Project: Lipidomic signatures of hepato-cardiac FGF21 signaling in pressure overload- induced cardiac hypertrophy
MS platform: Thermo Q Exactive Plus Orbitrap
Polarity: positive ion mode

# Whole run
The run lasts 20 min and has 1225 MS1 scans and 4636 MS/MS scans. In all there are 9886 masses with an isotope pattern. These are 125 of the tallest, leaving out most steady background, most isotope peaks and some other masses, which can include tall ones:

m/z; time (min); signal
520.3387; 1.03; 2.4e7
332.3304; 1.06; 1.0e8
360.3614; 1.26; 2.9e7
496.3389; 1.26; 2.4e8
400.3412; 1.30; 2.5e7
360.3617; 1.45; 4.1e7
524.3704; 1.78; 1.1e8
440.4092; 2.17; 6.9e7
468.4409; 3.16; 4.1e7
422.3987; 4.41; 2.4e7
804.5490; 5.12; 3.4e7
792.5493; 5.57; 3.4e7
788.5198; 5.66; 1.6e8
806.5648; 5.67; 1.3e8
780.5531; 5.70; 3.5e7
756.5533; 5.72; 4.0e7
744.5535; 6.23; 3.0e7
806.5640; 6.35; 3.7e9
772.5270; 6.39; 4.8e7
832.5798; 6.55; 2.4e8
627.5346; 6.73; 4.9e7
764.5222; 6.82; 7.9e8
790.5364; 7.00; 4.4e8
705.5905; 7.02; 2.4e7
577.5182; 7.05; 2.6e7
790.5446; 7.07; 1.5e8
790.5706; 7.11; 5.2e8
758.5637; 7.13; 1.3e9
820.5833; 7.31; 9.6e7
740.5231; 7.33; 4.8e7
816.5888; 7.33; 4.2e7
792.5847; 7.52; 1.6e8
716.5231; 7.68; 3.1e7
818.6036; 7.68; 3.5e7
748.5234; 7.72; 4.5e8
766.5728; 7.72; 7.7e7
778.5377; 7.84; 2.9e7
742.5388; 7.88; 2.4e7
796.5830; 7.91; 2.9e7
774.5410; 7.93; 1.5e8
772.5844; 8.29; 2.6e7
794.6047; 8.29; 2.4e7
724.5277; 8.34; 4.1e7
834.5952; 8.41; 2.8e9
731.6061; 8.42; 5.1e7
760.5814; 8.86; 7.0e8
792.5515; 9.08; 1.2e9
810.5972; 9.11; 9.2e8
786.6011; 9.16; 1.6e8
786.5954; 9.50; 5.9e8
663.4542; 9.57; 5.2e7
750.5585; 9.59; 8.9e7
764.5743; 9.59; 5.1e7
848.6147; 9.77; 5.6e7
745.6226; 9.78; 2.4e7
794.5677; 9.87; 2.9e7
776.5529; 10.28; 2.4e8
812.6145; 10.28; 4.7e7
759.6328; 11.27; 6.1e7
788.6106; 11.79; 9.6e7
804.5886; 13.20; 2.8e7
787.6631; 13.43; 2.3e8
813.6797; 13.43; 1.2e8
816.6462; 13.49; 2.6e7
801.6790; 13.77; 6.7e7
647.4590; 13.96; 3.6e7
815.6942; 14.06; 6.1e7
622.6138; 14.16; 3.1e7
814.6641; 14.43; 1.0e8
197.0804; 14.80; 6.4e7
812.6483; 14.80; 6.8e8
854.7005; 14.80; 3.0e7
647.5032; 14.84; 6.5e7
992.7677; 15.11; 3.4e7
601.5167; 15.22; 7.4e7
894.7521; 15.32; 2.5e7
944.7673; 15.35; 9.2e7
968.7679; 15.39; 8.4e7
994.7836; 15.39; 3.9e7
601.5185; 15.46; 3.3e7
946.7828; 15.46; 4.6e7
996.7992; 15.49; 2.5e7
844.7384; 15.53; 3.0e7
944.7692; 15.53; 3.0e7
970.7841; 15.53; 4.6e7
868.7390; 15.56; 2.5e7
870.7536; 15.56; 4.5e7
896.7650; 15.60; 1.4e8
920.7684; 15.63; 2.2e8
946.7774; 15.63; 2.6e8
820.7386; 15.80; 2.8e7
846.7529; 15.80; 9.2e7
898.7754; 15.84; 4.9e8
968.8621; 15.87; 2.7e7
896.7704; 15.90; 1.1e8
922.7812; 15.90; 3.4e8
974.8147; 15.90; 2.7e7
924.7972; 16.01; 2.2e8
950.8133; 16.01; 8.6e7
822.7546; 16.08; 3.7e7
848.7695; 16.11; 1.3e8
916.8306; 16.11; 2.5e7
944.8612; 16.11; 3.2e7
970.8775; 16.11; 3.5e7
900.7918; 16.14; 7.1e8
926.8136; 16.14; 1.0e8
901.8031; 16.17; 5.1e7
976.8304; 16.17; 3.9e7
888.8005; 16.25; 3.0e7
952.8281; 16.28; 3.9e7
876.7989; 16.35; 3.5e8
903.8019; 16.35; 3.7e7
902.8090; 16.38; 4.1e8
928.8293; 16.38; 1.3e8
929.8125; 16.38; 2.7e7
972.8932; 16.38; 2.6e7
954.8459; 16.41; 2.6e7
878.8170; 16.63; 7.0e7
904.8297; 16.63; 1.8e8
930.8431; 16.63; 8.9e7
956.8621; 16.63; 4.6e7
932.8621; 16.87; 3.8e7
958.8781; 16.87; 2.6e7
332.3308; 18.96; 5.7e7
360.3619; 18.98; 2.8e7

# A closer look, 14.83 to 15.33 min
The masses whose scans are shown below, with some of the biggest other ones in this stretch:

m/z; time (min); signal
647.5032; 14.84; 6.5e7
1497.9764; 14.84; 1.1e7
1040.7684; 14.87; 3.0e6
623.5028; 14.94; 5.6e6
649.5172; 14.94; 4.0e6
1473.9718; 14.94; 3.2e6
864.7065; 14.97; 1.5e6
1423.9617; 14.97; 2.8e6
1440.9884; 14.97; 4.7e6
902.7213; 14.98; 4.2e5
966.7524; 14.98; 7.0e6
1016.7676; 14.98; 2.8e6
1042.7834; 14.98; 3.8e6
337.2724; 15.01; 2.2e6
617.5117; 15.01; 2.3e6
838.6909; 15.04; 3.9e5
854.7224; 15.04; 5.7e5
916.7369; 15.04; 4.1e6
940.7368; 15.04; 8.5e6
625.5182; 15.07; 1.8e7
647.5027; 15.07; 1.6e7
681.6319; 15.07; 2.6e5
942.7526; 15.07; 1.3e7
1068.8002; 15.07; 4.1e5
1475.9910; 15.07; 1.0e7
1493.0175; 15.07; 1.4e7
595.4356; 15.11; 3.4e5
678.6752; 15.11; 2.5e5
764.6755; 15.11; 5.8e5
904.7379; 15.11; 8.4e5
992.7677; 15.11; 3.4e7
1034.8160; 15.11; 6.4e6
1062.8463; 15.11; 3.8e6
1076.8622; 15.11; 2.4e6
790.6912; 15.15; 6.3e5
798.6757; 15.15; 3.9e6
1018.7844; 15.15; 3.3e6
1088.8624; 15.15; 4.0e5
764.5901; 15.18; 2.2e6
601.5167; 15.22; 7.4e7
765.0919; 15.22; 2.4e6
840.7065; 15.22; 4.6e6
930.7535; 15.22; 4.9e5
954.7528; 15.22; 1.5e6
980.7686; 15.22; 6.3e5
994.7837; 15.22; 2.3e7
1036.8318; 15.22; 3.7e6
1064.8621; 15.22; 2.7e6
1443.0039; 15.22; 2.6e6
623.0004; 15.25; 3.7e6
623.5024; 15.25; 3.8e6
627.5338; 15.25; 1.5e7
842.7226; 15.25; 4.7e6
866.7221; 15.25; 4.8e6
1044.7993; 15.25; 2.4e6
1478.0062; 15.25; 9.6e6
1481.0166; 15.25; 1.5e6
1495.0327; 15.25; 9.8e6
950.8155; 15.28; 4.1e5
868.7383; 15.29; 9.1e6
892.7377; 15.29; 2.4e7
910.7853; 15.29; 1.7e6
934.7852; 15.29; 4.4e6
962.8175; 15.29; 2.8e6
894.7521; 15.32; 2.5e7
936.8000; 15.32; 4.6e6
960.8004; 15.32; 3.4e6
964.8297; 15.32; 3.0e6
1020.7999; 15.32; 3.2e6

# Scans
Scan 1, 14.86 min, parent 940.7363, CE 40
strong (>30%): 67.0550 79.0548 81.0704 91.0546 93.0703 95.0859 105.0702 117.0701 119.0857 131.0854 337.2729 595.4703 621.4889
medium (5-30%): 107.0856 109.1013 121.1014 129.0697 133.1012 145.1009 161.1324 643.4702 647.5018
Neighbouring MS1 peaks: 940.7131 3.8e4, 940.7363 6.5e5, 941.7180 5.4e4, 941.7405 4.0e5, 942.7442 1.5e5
Ion formula C61H98NO6+; adduct and structure open. (p = 1.00). Likely class: Glycerolipids.
Peak formulas, by exact mass: m/z 67.0550 C5H7+; m/z 79.0548 C6H7+; m/z 81.0704 C6H9+; m/z 91.0546 C7H7+; m/z 93.0703 C7H9+; m/z 95.0859 C7H11+; m/z 105.0702 C8H9+; m/z 107.0856 C8H11+; m/z 109.1013 C8H13+; m/z 117.0701 C9H9+; m/z 119.0857 C9H11+; m/z 121.1014 C9H13+; m/z 129.0697 C10H9+; m/z 131.0854 C10H11+; m/z 133.1012 C10H13+; m/z 145.1009 C11H13+; m/z 161.1324 C12H17+; m/z 337.2729 C21H37O3+; m/z 595.4703 C39H63O4+; m/z 621.4889 C41H65O4+; m/z 643.4702 C43H63O4+; m/z 647.5018 C43H67O4+

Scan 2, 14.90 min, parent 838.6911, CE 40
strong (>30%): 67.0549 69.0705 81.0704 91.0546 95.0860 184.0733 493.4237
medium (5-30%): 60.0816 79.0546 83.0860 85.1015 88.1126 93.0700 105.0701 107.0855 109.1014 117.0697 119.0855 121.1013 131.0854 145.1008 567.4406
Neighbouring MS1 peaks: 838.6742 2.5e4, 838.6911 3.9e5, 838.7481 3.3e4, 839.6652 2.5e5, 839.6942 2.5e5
Level 4: C53H92NO6+.
Peak formulas, by exact mass: m/z 60.0816 C3H10N+; m/z 67.0549 C5H7+; m/z 69.0705 C5H9+; m/z 79.0546 C6H7+; m/z 81.0704 C6H9+; m/z 83.0860 C6H11+; m/z 85.1015 C6H13+; m/z 88.1126 C5H14N+; m/z 91.0546 C7H7+; m/z 93.0700 C7H9+; m/z 95.0860 C7H11+; m/z 105.0701 C8H9+; m/z 107.0855 C8H11+; m/z 109.1014 C8H13+; m/z 117.0697 C9H9+; m/z 119.0855 C9H11+; m/z 121.1013 C9H13+; m/z 131.0854 C10H11+; m/z 145.1008 C11H13+; m/z 493.4237 C31H57O4+; m/z 567.4406 C37H59O4+

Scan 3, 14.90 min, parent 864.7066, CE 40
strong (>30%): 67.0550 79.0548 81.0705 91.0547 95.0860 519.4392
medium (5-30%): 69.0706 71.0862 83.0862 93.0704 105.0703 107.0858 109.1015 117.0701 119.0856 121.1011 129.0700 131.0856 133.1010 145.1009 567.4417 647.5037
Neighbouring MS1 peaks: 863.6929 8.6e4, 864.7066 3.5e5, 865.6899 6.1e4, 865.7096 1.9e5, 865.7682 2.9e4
Lipid: TG 52:8 (C55H90O6, [M+NH4]+).
Peak formulas, by exact mass: m/z 67.0550 C5H7+; m/z 69.0706 C5H9+; m/z 71.0862 C5H11+; m/z 79.0548 C6H7+; m/z 81.0705 C6H9+; m/z 83.0862 C6H11+; m/z 91.0547 C7H7+; m/z 93.0704 C7H9+; m/z 95.0860 C7H11+; m/z 105.0703 C8H9+; m/z 107.0858 C8H11+; m/z 109.1015 C8H13+; m/z 117.0701 C9H9+; m/z 119.0856 C9H11+; m/z 121.1011 C9H13+; m/z 129.0700 C10H9+; m/z 131.0856 C10H11+; m/z 133.1010 C10H13+; m/z 145.1009 C11H13+; m/z 519.4392 C33H59O4+; m/z 567.4417 C37H59O4+; m/z 647.5037 C43H67O4+

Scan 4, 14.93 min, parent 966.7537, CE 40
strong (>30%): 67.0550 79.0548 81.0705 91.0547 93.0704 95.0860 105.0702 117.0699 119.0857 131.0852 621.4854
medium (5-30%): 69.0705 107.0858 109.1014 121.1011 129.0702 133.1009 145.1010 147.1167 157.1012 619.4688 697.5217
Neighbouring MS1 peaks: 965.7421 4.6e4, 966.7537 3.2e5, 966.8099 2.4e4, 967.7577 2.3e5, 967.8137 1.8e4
Ion formula C63H100NO6+; adduct and structure open. (p = 1.00). Likely class: Glycerolipids.
Peak formulas, by exact mass: m/z 67.0550 C5H7+; m/z 69.0705 C5H9+; m/z 79.0548 C6H7+; m/z 81.0705 C6H9+; m/z 91.0547 C7H7+; m/z 93.0704 C7H9+; m/z 95.0860 C7H11+; m/z 105.0702 C8H9+; m/z 107.0858 C8H11+; m/z 109.1014 C8H13+; m/z 117.0699 C9H9+; m/z 119.0857 C9H11+; m/z 121.1011 C9H13+; m/z 129.0702 C10H9+; m/z 131.0852 C10H11+; m/z 133.1009 C10H13+; m/z 145.1010 C11H13+; m/z 147.1167 C11H15+; m/z 157.1012 C12H13+; m/z 697.5217 C47H69O4+

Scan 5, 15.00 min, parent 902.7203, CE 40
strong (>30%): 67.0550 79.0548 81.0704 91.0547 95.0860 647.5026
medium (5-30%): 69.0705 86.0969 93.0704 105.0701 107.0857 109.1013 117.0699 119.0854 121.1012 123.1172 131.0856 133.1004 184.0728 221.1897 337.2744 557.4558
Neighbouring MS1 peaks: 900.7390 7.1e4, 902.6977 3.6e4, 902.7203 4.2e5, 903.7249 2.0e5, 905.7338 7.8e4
C58H96NO6+; most likely C58H92O6 as [M+NH4]+. No structure assigned. (p = 0.93). Likely class: Glycerolipids.
Peak formulas, by exact mass: m/z 67.0550 C5H7+; m/z 69.0705 C5H9+; m/z 79.0548 C6H7+; m/z 81.0704 C6H9+; m/z 91.0547 C7H7+; m/z 93.0704 C7H9+; m/z 95.0860 C7H11+; m/z 105.0701 C8H9+; m/z 107.0857 C8H11+; m/z 109.1013 C8H13+; m/z 117.0699 C9H9+; m/z 119.0854 C9H11+; m/z 121.1012 C9H13+; m/z 123.1172 C9H15+; m/z 131.0856 C10H11+; m/z 221.1897 C15H25O+; m/z 337.2744 C21H37O3+; m/z 557.4558 C36H61O4+; m/z 647.5026 C43H67O4+

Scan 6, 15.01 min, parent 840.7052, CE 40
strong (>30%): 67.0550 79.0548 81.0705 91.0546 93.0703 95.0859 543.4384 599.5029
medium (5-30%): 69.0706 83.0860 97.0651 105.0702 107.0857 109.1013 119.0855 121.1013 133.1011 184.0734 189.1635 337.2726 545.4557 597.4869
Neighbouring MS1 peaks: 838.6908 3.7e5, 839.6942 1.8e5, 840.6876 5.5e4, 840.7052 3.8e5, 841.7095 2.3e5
[M+NH4]+ of TG 50:6, C53H90O6 (rule-based lipid annotation).
Peak formulas, by exact mass: m/z 67.0550 C5H7+; m/z 69.0706 C5H9+; m/z 79.0548 C6H7+; m/z 81.0705 C6H9+; m/z 83.0860 C6H11+; m/z 91.0546 C7H7+; m/z 93.0703 C7H9+; m/z 95.0859 C7H11+; m/z 97.0651 C6H9O+; m/z 105.0702 C8H9+; m/z 107.0857 C8H11+; m/z 109.1013 C8H13+; m/z 119.0855 C9H11+; m/z 121.1013 C9H13+; m/z 133.1011 C10H13+; m/z 189.1635 C14H21+; m/z 337.2726 C21H37O3+; m/z 545.4557 C35H61O4+; m/z 597.4869 C39H65O4+; m/z 599.5029 C39H67O4+

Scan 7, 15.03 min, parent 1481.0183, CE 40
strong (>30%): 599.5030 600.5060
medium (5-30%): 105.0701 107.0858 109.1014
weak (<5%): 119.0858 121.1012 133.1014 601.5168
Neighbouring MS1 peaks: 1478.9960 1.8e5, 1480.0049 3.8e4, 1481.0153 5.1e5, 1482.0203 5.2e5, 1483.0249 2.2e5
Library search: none. No confident formula. Fragments with one fitting formula: 109.1014 C8H13+, 107.0858 C8H11+, 105.0701 C8H9+.

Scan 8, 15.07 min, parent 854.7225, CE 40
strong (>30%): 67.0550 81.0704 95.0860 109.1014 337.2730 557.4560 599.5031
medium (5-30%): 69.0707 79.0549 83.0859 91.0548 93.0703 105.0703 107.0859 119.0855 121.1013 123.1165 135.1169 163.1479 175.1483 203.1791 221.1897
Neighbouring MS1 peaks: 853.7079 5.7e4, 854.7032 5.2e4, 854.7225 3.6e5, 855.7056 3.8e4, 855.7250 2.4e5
Lipid: TG 51:6 (C54H92O6, [M+NH4]+). Only the total of carbons and double bonds is known.
Peak formulas, by exact mass: m/z 67.0550 C5H7+; m/z 69.0707 C5H9+; m/z 79.0549 C6H7+; m/z 81.0704 C6H9+; m/z 83.0859 C6H11+; m/z 91.0548 C7H7+; m/z 93.0703 C7H9+; m/z 95.0860 C7H11+; m/z 105.0703 C8H9+; m/z 107.0859 C8H11+; m/z 109.1014 C8H13+; m/z 119.0855 C9H11+; m/z 121.1013 C9H13+; m/z 123.1165 C9H15+; m/z 135.1169 C10H15+; m/z 163.1479 C12H19+; m/z 175.1483 C13H19+; m/z 203.1791 C15H23+; m/z 221.1897 C15H25O+; m/z 337.2730 C21H37O3+; m/z 557.4560 C36H61O4+; m/z 599.5031 C39H67O4+

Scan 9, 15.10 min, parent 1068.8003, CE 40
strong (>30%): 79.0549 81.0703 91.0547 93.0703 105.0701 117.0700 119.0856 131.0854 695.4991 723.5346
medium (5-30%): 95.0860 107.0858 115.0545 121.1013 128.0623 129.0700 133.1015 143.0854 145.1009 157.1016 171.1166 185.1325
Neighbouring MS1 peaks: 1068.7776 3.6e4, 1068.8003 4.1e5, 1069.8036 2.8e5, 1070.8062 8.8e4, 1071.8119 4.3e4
Formula only (level 4): ion C71H106NO6+; adduct uncertain.
Peak formulas, by exact mass: m/z 79.0549 C6H7+; m/z 81.0703 C6H9+; m/z 91.0547 C7H7+; m/z 93.0703 C7H9+; m/z 95.0860 C7H11+; m/z 105.0701 C8H9+; m/z 107.0858 C8H11+; m/z 115.0545 C9H7+; m/z 117.0700 C9H9+; m/z 119.0856 C9H11+; m/z 121.1013 C9H13+; m/z 128.0623 C10H8+•; m/z 129.0700 C10H9+; m/z 131.0854 C10H11+; m/z 133.1015 C10H13+; m/z 143.0854 C11H11+; m/z 145.1009 C11H13+; m/z 157.1016 C12H13+; m/z 171.1166 C13H15+; m/z 185.1325 C14H17+; m/z 723.5346 C49H71O4+

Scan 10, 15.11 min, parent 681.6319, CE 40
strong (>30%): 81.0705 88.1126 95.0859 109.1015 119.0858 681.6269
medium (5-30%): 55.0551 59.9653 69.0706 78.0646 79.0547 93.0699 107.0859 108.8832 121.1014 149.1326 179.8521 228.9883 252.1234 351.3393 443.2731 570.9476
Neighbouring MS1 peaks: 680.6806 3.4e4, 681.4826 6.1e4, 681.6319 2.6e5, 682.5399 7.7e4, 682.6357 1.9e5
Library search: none. No confident formula. Fragments with one fitting formula: 149.1326 C11H17+, 121.1014 C9H13+, 119.0858 C9H11+, 109.1015 C8H13+, 107.0859 C8H11+, 95.0859 C7H11+, 93.0699 C7H9+, 88.1126 C5H14N+, 81.0705 C6H9+, 79.0547 C6H7+, 69.0706 C5H9+, 55.0551 C4H7+.

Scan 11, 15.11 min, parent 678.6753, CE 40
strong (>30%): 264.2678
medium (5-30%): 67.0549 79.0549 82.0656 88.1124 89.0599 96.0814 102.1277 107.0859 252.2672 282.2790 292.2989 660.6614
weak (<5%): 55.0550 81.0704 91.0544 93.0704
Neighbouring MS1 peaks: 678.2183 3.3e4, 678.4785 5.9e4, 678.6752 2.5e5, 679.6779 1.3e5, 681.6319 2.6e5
Lipid: Cer 18:1;O2/26:0 (C44H87NO3, [M+H]+).
Peak formulas, by exact mass: m/z 55.0550 C4H7+; m/z 67.0549 C5H7+; m/z 79.0549 C6H7+; m/z 81.0704 C6H9+; m/z 82.0656 C5H8N+; m/z 88.1124 C5H14N+; m/z 91.0544 C7H7+; m/z 93.0704 C7H9+; m/z 96.0814 C6H10N+; m/z 102.1277 C6H16N+; m/z 107.0859 C8H11+; m/z 264.2678 C18H34N+; m/z 282.2790 C18H36NO+; m/z 292.2989 C20H38N+

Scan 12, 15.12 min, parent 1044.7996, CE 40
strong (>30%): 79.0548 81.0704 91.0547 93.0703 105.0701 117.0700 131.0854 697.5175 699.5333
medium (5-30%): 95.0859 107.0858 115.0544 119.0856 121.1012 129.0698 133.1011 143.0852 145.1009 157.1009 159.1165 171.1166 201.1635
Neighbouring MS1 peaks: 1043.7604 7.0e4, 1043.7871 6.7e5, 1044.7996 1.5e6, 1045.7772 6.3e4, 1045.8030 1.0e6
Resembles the [M+NH4]+ spectrum of TG 60:12 (m/z 968.7702); the precursor differs by +C6H4. Ion C69H106NO6+, neutral C69H102O6. Treat the relationship as a lead only.
Peak formulas, by exact mass: m/z 91.0547 C7H7+; m/z 93.0703 C7H9+; m/z 95.0859 C7H11+; m/z 105.0701 C8H9+; m/z 107.0858 C8H11+; m/z 115.0544 C9H7+; m/z 117.0700 C9H9+; m/z 119.0856 C9H11+; m/z 121.1012 C9H13+; m/z 129.0698 C10H9+; m/z 131.0854 C10H11+; m/z 133.1011 C10H13+; m/z 143.0852 C11H11+; m/z 145.1009 C11H13+; m/z 157.1009 C12H13+; m/z 159.1165 C12H15+; m/z 171.1166 C13H15+; m/z 201.1635 C15H21+; m/z 699.5333 C47H71O4+

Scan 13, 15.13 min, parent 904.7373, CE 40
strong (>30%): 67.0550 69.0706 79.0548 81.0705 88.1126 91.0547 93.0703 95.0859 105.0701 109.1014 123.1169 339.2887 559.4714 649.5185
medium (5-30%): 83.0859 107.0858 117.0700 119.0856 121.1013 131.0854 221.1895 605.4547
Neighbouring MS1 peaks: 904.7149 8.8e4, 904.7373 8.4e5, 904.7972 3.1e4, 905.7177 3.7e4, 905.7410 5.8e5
Ion formula C58H98NO6+; adduct and structure open. (p = 0.98). Likely class: Glycerolipids.
Peak formulas, by exact mass: m/z 67.0550 C5H7+; m/z 69.0706 C5H9+; m/z 79.0548 C6H7+; m/z 81.0705 C6H9+; m/z 83.0859 C6H11+; m/z 91.0547 C7H7+; m/z 93.0703 C7H9+; m/z 95.0859 C7H11+; m/z 105.0701 C8H9+; m/z 107.0858 C8H11+; m/z 109.1014 C8H13+; m/z 117.0700 C9H9+; m/z 119.0856 C9H11+; m/z 121.1013 C9H13+; m/z 123.1169 C9H15+; m/z 131.0854 C10H11+; m/z 221.1895 C15H25O+; m/z 339.2887 C21H39O3+; m/z 559.4714 C36H63O4+; m/z 605.4547 C40H61O4+; m/z 649.5185 C43H69O4+

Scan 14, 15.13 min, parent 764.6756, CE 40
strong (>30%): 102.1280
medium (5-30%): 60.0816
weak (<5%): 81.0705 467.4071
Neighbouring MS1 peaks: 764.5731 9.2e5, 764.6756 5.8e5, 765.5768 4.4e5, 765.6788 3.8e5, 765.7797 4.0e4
Ion formula C47H90NO6+; adduct and structure open. (p = 0.90). Likely class: Glycerolipids.
Peak formulas, by exact mass: m/z 81.0705 C6H9+

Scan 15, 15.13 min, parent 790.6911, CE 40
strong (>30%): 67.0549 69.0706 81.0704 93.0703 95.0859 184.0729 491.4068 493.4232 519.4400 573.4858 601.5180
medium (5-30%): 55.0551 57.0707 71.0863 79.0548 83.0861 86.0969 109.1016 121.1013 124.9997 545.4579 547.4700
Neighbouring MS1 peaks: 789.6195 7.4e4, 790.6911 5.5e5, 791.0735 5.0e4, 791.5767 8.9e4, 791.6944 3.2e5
The ion is best explained as C49H92NO6+.
Peak formulas, by exact mass: m/z 55.0551 C4H7+; m/z 57.0707 C4H9+; m/z 67.0549 C5H7+; m/z 69.0706 C5H9+; m/z 71.0863 C5H11+; m/z 79.0548 C6H7+; m/z 81.0704 C6H9+; m/z 83.0861 C6H11+; m/z 86.0969 C5H12N+; m/z 93.0703 C7H9+; m/z 95.0859 C7H11+; m/z 109.1016 C8H13+; m/z 121.1013 C9H13+; m/z 519.4400 C33H59O4+; m/z 545.4579 C35H61O4+; m/z 573.4858 C37H65O4+; m/z 601.5180 C39H69O4+ (C10H23NO2 lost)

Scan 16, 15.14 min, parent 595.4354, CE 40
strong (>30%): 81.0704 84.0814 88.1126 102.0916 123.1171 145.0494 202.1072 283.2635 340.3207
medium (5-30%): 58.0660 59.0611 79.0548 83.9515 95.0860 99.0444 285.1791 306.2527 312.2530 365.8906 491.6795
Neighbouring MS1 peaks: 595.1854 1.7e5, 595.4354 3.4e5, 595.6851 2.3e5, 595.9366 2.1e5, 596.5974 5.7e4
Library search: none. No confident formula. Fragments with one fitting formula: 123.1171 C9H15+, 95.0860 C7H11+, 88.1126 C5H14N+, 84.0814 C5H10N+, 81.0704 C6H9+, 79.0548 C6H7+, 59.0611 C2H7N2+, 58.0660 C3H8N+. Commonly read as 84.0814 (lysine or pipecolate immonium), though other structures fit. The spectrum may be mixed.

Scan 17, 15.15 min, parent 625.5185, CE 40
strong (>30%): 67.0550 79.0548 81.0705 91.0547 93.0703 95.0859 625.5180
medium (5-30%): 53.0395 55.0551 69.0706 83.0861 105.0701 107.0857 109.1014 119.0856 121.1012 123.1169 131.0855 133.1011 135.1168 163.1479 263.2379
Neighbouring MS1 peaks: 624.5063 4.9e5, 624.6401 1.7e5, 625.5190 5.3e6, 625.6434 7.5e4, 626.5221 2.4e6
Ion formula C41H69O4+; adduct and structure open. (p = 0.99).
Peak formulas, by exact mass: m/z 53.0395 C4H5+; m/z 55.0551 C4H7+; m/z 67.0550 C5H7+; m/z 69.0706 C5H9+; m/z 79.0548 C6H7+; m/z 81.0705 C6H9+; m/z 83.0861 C6H11+; m/z 91.0547 C7H7+; m/z 93.0703 C7H9+; m/z 95.0859 C7H11+; m/z 105.0701 C8H9+; m/z 107.0857 C8H11+; m/z 109.1014 C8H13+; m/z 119.0856 C9H11+; m/z 121.1012 C9H13+; m/z 123.1169 C9H15+; m/z 131.0855 C10H11+; m/z 133.1011 C10H13+; m/z 135.1168 C10H15+; m/z 163.1479 C12H19+; m/z 263.2379 C18H31O+; m/z 625.5180 C41H69O4+ precursor

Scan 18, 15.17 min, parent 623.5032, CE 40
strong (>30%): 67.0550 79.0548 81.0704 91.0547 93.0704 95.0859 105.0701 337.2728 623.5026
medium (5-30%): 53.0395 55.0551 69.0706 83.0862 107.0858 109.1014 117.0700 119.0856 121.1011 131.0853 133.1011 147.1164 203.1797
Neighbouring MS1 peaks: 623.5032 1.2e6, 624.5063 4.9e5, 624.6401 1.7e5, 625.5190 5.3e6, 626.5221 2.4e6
Ion formula C41H67O4+; adduct and structure open. (p = 0.97). Likely class: Glycerolipids.
Peak formulas, by exact mass: m/z 53.0395 C4H5+; m/z 55.0551 C4H7+; m/z 67.0550 C5H7+; m/z 69.0706 C5H9+; m/z 79.0548 C6H7+; m/z 81.0704 C6H9+; m/z 83.0862 C6H11+; m/z 91.0547 C7H7+; m/z 93.0704 C7H9+; m/z 95.0859 C7H11+; m/z 105.0701 C8H9+; m/z 107.0858 C8H11+; m/z 109.1014 C8H13+; m/z 117.0700 C9H9+; m/z 119.0856 C9H11+; m/z 121.1011 C9H13+; m/z 131.0853 C10H11+; m/z 133.1011 C10H13+; m/z 147.1164 C11H15+; m/z 203.1797 C15H23+; m/z 337.2728 C21H37O3+; m/z 623.5026 C41H67O4+ precursor

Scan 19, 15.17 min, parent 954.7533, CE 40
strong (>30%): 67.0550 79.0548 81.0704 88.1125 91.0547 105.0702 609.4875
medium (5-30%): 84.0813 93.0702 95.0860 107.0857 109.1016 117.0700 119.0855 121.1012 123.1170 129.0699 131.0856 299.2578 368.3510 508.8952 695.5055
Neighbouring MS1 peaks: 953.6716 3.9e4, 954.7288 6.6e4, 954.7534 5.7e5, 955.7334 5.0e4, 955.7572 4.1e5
Ion formula C62H100NO6+; adduct and structure open. (p = 1.00). Likely class: Glycerolipids.
Peak formulas, by exact mass: m/z 67.0550 C5H7+; m/z 79.0548 C6H7+; m/z 81.0704 C6H9+; m/z 91.0547 C7H7+; m/z 93.0702 C7H9+; m/z 95.0860 C7H11+; m/z 105.0702 C8H9+; m/z 107.0857 C8H11+; m/z 109.1016 C8H13+; m/z 117.0700 C9H9+; m/z 119.0855 C9H11+; m/z 121.1012 C9H13+; m/z 123.1170 C9H15+; m/z 129.0699 C10H9+; m/z 131.0856 C10H11+; m/z 299.2578 C18H35O3+; m/z 609.4875 C40H65O4+; m/z 695.5055 C47H67O4+

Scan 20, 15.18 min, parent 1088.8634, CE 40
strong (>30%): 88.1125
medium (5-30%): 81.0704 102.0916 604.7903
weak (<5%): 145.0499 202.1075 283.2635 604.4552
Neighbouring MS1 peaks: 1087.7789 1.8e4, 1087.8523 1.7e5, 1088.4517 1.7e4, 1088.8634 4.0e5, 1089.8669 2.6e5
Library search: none. No confident formula. Fragments with one fitting formula: 88.1125 C5H14N+, 81.0704 C6H9+.

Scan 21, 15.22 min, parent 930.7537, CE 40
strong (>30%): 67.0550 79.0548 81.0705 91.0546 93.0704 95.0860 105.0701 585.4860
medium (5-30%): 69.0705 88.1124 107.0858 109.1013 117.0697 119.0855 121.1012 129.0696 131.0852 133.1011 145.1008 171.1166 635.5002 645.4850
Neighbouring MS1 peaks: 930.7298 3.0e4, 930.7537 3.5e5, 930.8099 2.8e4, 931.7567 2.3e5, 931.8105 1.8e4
Ion formula C60H100NO6+; adduct and structure open. (p = 0.95). Likely class: Glycerolipids.
Peak formulas, by exact mass: m/z 67.0550 C5H7+; m/z 69.0705 C5H9+; m/z 79.0548 C6H7+; m/z 81.0705 C6H9+; m/z 91.0546 C7H7+; m/z 93.0704 C7H9+; m/z 95.0860 C7H11+; m/z 105.0701 C8H9+; m/z 107.0858 C8H11+; m/z 109.1013 C8H13+; m/z 117.0697 C9H9+; m/z 119.0855 C9H11+; m/z 121.1012 C9H13+; m/z 129.0696 C10H9+; m/z 131.0852 C10H11+; m/z 133.1011 C10H13+; m/z 145.1008 C11H13+; m/z 171.1166 C13H15+; m/z 585.4860 C38H65O4+

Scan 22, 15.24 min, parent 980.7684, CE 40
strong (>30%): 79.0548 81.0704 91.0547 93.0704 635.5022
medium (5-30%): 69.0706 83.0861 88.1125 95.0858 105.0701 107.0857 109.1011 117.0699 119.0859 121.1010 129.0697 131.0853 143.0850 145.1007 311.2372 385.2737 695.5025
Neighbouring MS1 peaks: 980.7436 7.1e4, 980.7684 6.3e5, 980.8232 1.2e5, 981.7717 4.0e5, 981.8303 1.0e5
Ion formula C64H102NO6+; adduct and structure open. (p = 1.00). Likely class: Glycerolipids.
Peak formulas, by exact mass: m/z 69.0706 C5H9+; m/z 79.0548 C6H7+; m/z 81.0704 C6H9+; m/z 83.0861 C6H11+; m/z 91.0547 C7H7+; m/z 93.0704 C7H9+; m/z 95.0858 C7H11+; m/z 105.0701 C8H9+; m/z 107.0857 C8H11+; m/z 109.1011 C8H13+; m/z 117.0699 C9H9+; m/z 119.0859 C9H11+; m/z 121.1010 C9H13+; m/z 129.0697 C10H9+; m/z 131.0853 C10H11+; m/z 143.0850 C11H11+; m/z 145.1007 C11H13+; m/z 311.2372 C22H31O+; m/z 385.2737 C25H37O3+; m/z 635.5022 C42H67O4+; m/z 695.5025 C47H67O4+

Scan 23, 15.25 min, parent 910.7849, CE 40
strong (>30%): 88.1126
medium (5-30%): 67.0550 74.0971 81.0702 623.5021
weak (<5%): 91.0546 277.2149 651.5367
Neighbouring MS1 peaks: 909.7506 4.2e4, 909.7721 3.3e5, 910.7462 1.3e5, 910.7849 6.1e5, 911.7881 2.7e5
Ion formula C58H104NO6+; adduct and structure open. (p = 0.96).
Peak formulas, by exact mass: m/z 67.0550 C5H7+; m/z 81.0702 C6H9+; m/z 91.0546 C7H7+; m/z 623.5021 C41H67O4+; m/z 651.5367 C43H71O4+

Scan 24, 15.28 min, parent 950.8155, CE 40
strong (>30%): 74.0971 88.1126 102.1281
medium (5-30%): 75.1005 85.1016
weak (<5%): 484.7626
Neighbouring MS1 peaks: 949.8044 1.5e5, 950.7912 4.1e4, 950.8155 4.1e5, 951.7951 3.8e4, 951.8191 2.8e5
Ion formula C61H108NO6+; adduct and structure open. (p = 0.96). Likely class: Glycerolipids.
Peak formulas, by exact mass: m/z 85.1016 C6H13+

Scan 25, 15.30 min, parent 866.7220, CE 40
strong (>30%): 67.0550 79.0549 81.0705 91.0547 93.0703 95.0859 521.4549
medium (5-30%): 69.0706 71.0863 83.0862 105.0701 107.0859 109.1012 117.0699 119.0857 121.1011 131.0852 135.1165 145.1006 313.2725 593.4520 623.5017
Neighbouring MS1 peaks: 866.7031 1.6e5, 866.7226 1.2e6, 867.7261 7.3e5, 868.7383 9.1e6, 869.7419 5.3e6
triacylglycerol; TG 52:7; C55H92O6; [M+NH4]+.
Peak formulas, by exact mass: m/z 67.0550 C5H7+; m/z 69.0706 C5H9+; m/z 71.0863 C5H11+; m/z 79.0549 C6H7+; m/z 81.0705 C6H9+; m/z 83.0862 C6H11+; m/z 91.0547 C7H7+; m/z 93.0703 C7H9+; m/z 95.0859 C7H11+; m/z 105.0701 C8H9+; m/z 107.0859 C8H11+; m/z 109.1012 C8H13+; m/z 117.0699 C9H9+; m/z 119.0857 C9H11+; m/z 121.1011 C9H13+; m/z 131.0852 C10H11+; m/z 135.1165 C10H15+; m/z 145.1006 C11H13+; m/z 521.4549 C33H61O4+; m/z 623.5017 C41H67O4+

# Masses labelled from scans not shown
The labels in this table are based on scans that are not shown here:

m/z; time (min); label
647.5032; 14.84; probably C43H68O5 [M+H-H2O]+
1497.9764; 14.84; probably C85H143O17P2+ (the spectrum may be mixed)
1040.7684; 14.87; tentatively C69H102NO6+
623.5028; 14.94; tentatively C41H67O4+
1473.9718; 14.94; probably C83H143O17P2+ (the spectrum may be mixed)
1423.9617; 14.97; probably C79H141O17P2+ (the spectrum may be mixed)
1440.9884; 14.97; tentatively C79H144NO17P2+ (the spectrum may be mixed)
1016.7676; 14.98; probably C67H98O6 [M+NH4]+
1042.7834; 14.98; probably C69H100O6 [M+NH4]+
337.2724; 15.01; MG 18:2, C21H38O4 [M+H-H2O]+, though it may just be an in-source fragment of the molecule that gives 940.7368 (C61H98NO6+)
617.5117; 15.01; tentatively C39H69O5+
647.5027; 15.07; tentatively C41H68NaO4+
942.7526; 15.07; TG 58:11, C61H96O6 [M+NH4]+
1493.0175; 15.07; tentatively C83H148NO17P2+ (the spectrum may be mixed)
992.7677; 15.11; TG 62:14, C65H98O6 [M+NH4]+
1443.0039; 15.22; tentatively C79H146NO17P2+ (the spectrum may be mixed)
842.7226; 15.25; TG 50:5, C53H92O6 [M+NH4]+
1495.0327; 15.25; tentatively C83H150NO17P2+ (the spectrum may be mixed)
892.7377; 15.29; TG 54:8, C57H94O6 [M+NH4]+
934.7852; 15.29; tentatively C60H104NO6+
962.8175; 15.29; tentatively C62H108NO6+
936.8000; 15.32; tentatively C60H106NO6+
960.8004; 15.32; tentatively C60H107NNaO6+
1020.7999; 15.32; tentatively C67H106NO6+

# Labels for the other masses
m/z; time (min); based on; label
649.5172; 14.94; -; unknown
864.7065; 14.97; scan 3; TG 52:8, C55H90O6 [M+NH4]+
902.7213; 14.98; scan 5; probably C58H92O6 [M+NH4]+
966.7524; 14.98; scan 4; C63H100NO6+
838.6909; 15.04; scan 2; C53H92NO6+
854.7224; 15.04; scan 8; TG 51:6, C54H92O6 [M+NH4]+
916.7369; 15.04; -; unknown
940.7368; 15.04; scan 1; C61H98NO6+
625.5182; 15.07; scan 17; C41H69O4+
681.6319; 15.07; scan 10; unknown
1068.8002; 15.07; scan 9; C71H106NO6+
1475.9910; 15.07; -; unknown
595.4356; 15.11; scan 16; unknown
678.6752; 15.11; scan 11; Cer 18:1;O2/26:0, C44H87NO3 [M+H]+
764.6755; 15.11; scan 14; C47H90NO6+
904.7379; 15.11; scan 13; C58H98NO6+
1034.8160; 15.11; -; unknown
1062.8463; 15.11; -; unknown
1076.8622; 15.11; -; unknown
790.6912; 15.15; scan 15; C49H92NO6+
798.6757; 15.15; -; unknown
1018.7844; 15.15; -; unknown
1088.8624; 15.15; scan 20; unknown
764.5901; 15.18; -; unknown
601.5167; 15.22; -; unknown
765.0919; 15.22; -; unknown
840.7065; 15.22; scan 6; TG 50:6, C53H90O6 [M+NH4]+
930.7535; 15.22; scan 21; C60H100NO6+
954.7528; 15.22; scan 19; C62H100NO6+
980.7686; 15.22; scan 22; C64H102NO6+
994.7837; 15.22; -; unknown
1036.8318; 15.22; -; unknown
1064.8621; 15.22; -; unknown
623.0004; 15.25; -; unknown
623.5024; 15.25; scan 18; C41H67O4+
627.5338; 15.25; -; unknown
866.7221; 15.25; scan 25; TG 52:7, C55H92O6 [M+NH4]+
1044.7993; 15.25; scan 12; probably C69H102O6 [M+NH4]+
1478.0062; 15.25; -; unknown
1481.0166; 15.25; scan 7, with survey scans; probably an isotope peak of 1478.0062
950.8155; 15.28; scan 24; C61H108NO6+
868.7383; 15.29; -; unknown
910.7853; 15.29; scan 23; C58H104NO6+
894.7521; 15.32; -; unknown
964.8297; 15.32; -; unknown